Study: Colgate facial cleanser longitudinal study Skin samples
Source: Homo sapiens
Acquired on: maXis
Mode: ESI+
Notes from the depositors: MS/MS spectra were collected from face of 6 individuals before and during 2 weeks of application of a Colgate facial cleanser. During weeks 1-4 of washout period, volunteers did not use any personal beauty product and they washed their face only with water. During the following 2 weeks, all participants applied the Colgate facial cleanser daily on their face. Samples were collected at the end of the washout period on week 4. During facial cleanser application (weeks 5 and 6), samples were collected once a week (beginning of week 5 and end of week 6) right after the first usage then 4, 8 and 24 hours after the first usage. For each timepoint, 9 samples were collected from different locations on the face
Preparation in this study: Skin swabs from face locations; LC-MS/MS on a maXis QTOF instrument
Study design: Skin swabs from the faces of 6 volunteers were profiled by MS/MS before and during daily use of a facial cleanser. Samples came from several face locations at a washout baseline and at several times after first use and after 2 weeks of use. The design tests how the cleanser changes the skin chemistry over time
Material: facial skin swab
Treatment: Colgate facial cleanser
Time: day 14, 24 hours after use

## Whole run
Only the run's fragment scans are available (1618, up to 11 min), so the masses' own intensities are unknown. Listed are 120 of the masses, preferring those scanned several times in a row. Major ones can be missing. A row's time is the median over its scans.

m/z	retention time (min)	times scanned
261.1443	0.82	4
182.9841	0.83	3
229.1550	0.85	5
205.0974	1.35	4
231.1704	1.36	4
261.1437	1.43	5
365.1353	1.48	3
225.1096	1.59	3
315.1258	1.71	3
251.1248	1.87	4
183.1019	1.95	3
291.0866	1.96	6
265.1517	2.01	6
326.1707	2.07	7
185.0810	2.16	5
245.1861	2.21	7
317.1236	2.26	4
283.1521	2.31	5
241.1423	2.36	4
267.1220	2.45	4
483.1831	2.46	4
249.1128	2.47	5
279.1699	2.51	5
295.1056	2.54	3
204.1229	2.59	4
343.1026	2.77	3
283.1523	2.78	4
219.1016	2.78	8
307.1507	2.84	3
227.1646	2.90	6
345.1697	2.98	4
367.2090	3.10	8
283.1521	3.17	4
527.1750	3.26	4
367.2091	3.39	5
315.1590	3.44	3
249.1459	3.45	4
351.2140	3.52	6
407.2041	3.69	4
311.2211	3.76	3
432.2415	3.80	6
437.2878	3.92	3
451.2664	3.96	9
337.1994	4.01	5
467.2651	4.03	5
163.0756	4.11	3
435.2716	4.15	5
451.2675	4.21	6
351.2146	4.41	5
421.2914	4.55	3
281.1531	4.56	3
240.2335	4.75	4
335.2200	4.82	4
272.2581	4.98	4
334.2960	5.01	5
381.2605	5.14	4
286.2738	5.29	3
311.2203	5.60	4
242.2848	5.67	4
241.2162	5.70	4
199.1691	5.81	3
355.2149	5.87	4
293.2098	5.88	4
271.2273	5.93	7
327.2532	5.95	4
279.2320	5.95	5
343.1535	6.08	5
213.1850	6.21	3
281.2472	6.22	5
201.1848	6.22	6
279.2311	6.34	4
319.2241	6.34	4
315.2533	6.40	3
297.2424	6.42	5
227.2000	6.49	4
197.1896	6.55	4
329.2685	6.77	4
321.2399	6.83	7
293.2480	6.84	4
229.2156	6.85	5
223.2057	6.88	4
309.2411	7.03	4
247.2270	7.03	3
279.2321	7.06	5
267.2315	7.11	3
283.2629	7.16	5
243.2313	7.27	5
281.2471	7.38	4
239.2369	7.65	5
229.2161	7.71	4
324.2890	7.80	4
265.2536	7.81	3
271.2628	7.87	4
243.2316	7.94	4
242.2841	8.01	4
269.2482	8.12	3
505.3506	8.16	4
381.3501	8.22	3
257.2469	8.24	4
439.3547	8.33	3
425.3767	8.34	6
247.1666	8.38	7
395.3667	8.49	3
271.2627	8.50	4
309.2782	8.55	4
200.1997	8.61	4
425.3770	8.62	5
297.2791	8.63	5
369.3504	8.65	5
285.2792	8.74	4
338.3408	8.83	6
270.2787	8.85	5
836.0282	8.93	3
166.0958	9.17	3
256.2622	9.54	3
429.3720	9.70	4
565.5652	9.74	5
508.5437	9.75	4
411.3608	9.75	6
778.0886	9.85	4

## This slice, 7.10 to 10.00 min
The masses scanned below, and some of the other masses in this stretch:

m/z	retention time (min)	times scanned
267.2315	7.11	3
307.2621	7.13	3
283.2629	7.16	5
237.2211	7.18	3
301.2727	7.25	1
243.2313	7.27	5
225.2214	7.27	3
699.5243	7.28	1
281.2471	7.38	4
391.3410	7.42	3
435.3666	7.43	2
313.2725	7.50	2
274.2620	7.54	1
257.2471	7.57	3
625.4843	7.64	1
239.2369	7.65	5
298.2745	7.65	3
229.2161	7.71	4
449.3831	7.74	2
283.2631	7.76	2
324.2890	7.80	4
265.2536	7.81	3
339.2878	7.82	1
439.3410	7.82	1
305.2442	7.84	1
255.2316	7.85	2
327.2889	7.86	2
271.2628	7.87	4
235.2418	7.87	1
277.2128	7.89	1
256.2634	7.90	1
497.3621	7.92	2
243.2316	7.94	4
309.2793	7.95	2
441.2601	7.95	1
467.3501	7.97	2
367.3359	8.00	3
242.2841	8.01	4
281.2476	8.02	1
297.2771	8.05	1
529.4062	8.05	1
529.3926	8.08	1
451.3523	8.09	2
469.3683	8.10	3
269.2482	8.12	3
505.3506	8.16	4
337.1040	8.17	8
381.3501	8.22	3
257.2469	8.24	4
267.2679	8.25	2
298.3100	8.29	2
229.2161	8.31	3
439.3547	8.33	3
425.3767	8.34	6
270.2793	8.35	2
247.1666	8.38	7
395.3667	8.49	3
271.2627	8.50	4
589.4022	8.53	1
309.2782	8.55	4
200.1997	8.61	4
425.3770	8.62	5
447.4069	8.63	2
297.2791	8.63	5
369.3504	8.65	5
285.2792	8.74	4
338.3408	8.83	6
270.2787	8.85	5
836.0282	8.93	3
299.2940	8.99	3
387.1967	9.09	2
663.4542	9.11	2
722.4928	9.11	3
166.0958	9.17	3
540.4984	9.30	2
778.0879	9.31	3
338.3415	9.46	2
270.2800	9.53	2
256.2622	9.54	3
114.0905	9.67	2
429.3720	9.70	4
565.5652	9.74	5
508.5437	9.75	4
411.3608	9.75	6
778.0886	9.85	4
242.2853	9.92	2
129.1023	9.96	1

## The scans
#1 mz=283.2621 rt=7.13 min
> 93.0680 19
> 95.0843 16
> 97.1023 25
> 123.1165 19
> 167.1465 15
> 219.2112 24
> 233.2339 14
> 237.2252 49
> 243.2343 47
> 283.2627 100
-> Ion formula C18H35O2+; adduct and structure open.

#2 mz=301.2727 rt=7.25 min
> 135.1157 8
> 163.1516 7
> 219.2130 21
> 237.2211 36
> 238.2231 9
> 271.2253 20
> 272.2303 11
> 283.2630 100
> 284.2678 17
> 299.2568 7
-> C18H37O3+; most likely C18H36O3 as [M+H]+. No structure assigned. Class: Fatty Acyls.
Peak assignments: 135.1157 C10H15+; 237.2211 C16H29O+; 271.2253 C16H31O3+ (C2H6 lost); 283.2630 C18H35O2+ (H2O lost)
Possible structures for C18H36O3 [M+H]+ (probability): 0.06 ethyl 16-hydroxyhexadecanoate, CCOC(=O)CCCCCCCCCCCCCCCO; 0.05 ethyl 3-hydroxyhexadecanoate, CCCCCCCCCCCCCC(O)CC(=O)OCC; 0.89 none of these

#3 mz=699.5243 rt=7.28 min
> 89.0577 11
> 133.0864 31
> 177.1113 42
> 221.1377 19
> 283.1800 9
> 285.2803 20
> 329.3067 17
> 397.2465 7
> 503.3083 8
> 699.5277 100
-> C36H75O12+; most likely C36H74O12 as [M+H]+. No structure assigned. Class: Organooxygen compounds.
Peak assignments: 133.0864 C6H13O3+; 177.1113 C8H17O4+; 221.1377 C10H21O5+; 285.2803 C18H37O2+; 329.3067 C20H41O3+; 503.3083 C22H47O12+; 699.5277 C36H75O12+ precursor
Possible structures for C36H74O12 [M+H]+ (probability): 0.47 CCCCCCCCCCCCCCOCCOCCOCCOCCOCCOCCOCCOCCOCCOCCOCCO; 0.53 none of these

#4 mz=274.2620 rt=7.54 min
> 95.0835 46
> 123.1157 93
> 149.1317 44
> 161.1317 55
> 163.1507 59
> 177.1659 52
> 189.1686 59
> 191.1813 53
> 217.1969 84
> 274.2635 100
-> Unknown.

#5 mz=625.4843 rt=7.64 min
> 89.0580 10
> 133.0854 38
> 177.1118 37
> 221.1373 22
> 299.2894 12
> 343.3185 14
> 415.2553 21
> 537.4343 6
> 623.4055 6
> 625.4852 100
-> [M+H]+ of C33H68O10; a weak lead is CCCCCCCCCCCCCCCOCCOCCOCCOCCOCCOCCOCCOCCOCCO or something close to it. Class: Organooxygen compounds.
Peak assignments: 133.0854 C6H13O3+; 177.1118 C8H17O4+; 221.1373 C10H21O5+; 343.3185 C21H43O3+; 415.2553 C18H39O10+; 537.4343 C29H61O8+ (C4H8O2 lost); 625.4852 C33H69O10+ precursor
Possible structures for C33H68O10 [M+H]+ (probability): 0.34 CCCCCCCCCCCCCCCOCCOCCOCCOCCOCCOCCOCCOCCOCCO; 0.66 none of these

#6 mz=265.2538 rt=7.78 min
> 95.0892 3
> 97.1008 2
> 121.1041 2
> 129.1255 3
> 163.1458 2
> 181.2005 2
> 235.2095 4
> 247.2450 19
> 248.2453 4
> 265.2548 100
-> By mass alone: 97.1008 C7H13+.

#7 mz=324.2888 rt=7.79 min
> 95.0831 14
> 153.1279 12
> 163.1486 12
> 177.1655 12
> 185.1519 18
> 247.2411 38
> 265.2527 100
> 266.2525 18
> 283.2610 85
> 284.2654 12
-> Tentative composition C20H38NO2+.
Peak assignments: 153.1279 C10H17O+; 163.1486 C12H19+; 185.1519 C11H21O2+; 247.2411 C18H31+ (C2H7NO2 lost); 265.2527 C18H33O+ (C2H5NO lost); 283.2610 C18H35O2+ (C2H3N lost)

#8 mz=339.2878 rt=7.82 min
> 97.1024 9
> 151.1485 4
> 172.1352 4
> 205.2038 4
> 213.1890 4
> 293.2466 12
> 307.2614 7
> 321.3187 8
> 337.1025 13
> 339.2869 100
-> Tentative composition C21H39O3+. A better scan would help confirm this.

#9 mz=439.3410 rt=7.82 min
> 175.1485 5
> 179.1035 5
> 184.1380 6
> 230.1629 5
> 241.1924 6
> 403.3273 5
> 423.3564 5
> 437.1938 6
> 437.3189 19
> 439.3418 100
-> Tentative composition C24H48NaO5+. This ion alone may not settle the call.

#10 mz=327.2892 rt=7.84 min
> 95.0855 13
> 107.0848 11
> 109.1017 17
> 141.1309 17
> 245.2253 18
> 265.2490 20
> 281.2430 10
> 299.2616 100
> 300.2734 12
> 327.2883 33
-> Ion formula C20H39O3+; adduct and structure open. A better scan would help confirm this. Some main peaks are unassigned, so the spectrum may be mixed.

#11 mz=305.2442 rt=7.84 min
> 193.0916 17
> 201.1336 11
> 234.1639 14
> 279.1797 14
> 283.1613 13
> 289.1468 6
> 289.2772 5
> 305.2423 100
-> Ion formula C18H34NaO2+; adduct and structure open. This ion alone may not settle the call.

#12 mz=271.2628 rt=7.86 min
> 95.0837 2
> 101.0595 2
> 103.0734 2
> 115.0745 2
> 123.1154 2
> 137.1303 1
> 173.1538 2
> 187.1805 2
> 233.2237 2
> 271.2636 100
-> No annotation.

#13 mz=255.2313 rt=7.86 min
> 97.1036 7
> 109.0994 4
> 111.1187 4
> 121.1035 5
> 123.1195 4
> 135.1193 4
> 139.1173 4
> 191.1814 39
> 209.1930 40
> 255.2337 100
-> No annotation.

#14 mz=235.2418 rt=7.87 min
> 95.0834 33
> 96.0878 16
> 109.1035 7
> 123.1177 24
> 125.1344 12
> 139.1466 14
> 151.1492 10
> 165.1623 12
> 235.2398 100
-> Tentative composition C17H31+.

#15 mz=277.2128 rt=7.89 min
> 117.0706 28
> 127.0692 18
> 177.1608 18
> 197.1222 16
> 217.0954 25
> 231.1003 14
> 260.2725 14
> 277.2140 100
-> Ion formula C16H30NaO2+; adduct and structure open. This ion alone may not settle the call.

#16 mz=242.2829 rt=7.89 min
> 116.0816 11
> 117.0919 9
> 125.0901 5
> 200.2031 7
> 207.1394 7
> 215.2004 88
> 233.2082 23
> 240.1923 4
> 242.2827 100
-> Ion formula C16H36N+; adduct and structure open. A better scan would help confirm this. Some main peaks are unassigned, so the spectrum may be mixed.

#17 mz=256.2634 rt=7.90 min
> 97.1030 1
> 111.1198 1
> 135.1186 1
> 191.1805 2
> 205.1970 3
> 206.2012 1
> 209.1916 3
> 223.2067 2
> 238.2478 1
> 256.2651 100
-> Tentative composition C16H34NO+. A better scan would help confirm this.

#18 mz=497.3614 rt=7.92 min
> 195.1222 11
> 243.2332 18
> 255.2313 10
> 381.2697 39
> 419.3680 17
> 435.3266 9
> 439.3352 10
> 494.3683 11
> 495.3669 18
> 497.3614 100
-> Ion formula C30H50NaO4+; adduct and structure open. A better scan would help confirm this.

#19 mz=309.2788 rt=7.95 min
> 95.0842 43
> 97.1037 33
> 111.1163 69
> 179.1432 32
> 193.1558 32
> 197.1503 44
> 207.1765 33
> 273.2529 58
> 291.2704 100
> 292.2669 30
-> Ion formula C20H37O2+; adduct and structure open. Some main peaks are unassigned, so the spectrum may be mixed.

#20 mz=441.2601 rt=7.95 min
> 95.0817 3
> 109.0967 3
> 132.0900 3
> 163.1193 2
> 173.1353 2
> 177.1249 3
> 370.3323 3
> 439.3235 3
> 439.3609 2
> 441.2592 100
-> Tentative composition C25H38NaO5+.

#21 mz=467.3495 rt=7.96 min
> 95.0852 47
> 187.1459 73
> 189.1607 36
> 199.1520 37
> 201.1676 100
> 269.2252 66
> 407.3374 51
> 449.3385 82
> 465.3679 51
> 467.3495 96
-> Ion formula C31H47O3+; adduct and structure open. A better scan would help confirm this. Some main peaks are unassigned, so the spectrum may be mixed.

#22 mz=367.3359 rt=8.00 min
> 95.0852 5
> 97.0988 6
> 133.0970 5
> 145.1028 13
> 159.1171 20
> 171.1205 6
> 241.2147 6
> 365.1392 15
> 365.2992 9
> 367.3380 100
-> Ion formula C27H43+; adduct and structure open. A better scan would help confirm this.

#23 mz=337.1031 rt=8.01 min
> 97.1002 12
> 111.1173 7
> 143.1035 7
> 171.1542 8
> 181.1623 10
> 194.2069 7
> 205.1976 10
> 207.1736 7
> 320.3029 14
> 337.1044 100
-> Tentative composition C18H18NaO5+. A better scan would help confirm this.

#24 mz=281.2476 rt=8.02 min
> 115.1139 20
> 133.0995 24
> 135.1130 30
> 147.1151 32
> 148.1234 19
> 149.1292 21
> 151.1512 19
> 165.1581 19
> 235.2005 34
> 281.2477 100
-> C18H33O2+; most likely C18H32O2 as [M+H]+. No structure assigned. Some main peaks are unassigned, so the spectrum may be mixed.

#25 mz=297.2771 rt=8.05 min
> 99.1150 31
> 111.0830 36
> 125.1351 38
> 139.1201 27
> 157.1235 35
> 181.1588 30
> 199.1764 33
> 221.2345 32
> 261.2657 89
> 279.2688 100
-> Tentatively the lipid FA 19:1 (C19H36O2, [M+H]+). Some main peaks are unassigned, so the spectrum may be mixed.

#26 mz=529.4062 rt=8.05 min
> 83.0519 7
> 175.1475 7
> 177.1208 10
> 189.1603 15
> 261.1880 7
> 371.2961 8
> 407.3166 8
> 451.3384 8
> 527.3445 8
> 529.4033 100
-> Tentative composition C28H58NaO7+. This ion alone may not settle the call.

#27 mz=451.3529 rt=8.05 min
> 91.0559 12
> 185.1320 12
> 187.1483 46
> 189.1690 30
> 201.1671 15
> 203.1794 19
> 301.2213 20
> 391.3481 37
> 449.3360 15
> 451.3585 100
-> Ion formula C31H47O2+; adduct and structure open. A better scan would help confirm this.

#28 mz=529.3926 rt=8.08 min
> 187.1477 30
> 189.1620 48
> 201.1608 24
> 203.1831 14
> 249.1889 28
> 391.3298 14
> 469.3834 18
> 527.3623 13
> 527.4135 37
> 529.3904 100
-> Ion formula C33H53O5+; adduct and structure open. A better scan would help confirm this.

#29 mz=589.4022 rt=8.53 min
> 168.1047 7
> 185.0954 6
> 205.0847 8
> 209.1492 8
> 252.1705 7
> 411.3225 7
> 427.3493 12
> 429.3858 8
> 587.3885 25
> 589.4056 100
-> Mass differences fit C6H10O5 to 427.3493.

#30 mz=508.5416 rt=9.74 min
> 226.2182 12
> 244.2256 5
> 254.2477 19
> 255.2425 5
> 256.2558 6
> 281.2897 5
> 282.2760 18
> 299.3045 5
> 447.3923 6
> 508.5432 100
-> Tentative composition C34H70NO+. A better scan would help confirm this.

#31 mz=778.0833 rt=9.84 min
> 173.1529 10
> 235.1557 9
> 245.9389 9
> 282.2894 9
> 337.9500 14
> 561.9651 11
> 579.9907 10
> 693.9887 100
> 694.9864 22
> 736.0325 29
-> Mass differences fit C3H6 to 736.0325.

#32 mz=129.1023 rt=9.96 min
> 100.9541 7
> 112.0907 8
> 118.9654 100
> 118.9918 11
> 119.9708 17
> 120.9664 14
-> Tentative composition C6H13N2O+. Some main peaks are unassigned, so the spectrum may be mixed.

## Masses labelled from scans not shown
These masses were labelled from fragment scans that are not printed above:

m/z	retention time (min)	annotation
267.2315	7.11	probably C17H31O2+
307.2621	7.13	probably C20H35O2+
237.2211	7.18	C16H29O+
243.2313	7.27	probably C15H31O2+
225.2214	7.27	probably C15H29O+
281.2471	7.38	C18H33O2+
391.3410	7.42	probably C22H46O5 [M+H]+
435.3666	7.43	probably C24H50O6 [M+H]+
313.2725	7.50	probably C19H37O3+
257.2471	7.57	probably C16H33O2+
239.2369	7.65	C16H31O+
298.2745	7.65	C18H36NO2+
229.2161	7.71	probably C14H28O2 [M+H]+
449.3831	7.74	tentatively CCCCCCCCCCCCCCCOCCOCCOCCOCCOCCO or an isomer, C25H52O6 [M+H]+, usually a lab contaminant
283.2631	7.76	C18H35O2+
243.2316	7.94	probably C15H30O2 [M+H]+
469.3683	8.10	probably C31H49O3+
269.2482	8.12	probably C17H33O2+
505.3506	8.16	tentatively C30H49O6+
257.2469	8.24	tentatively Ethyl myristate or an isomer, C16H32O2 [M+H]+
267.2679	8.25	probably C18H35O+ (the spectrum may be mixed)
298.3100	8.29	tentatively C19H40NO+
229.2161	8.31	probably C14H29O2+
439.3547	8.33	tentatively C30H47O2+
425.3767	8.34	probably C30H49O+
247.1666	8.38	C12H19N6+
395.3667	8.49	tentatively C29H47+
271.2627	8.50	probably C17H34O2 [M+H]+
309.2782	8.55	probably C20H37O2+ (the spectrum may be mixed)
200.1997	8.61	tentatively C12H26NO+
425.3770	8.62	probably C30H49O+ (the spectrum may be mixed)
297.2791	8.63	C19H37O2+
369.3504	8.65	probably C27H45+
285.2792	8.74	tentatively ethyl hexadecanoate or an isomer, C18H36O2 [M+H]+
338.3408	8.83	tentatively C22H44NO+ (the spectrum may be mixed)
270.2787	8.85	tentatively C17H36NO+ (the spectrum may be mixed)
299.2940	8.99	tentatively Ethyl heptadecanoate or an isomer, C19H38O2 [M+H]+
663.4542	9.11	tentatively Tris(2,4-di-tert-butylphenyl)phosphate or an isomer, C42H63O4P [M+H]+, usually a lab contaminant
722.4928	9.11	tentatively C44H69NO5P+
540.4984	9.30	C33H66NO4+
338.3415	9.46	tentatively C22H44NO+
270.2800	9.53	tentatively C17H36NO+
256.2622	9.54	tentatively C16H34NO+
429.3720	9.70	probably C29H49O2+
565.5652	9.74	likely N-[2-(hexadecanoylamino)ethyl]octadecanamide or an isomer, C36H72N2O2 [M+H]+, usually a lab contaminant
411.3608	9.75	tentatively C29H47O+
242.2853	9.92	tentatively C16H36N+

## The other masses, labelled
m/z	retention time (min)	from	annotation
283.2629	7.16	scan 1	probably C18H35O2+
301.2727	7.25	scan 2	probably C18H36O3 [M+H]+
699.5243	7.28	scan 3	probably C36H74O12 [M+H]+
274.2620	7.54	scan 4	no label
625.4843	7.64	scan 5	tentatively CCCCCCCCCCCCCCCOCCOCCOCCOCCOCCOCCOCCOCCOCCO or an isomer, C33H68O10 [M+H]+, usually a lab contaminant
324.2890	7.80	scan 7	tentatively C20H38NO2+
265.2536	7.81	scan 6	no label
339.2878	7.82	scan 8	tentatively C21H39O3+
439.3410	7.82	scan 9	tentatively C24H48NaO5+
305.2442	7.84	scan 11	probably C18H34NaO2+
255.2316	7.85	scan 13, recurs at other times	no label (perhaps background, or a peak's tail)
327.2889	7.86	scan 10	probably C20H39O3+ (the spectrum may be mixed)
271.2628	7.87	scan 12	no label
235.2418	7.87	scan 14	tentatively C17H31+
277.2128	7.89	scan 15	probably C16H30NaO2+
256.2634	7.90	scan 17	tentatively C16H34NO+
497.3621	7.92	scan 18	probably C30H50NaO4+
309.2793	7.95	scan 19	probably C20H37O2+ (the spectrum may be mixed)
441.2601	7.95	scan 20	tentatively C25H38NaO5+
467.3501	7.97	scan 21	probably C31H47O3+ (the spectrum may be mixed)
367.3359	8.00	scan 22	probably C27H43+
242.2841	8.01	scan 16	probably C16H36N+ (the spectrum may be mixed)
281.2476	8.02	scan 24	probably C18H32O2 [M+H]+ (the spectrum may be mixed)
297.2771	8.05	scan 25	tentatively FA 19:1, C19H36O2 [M+H]+ (the spectrum may be mixed)
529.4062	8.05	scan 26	tentatively C28H58NaO7+
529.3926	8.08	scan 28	probably C33H53O5+
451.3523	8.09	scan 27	probably C31H47O2+
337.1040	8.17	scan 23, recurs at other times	tentatively C18H18NaO5+ (perhaps background, or a peak's tail)
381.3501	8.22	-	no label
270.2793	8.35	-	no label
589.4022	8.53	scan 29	no label
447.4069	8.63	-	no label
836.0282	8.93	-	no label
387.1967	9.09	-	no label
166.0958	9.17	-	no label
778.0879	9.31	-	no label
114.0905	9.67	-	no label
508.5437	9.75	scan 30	tentatively C34H70NO+
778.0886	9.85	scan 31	no label
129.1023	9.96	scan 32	tentatively C6H13N2O+ (the spectrum may be mixed)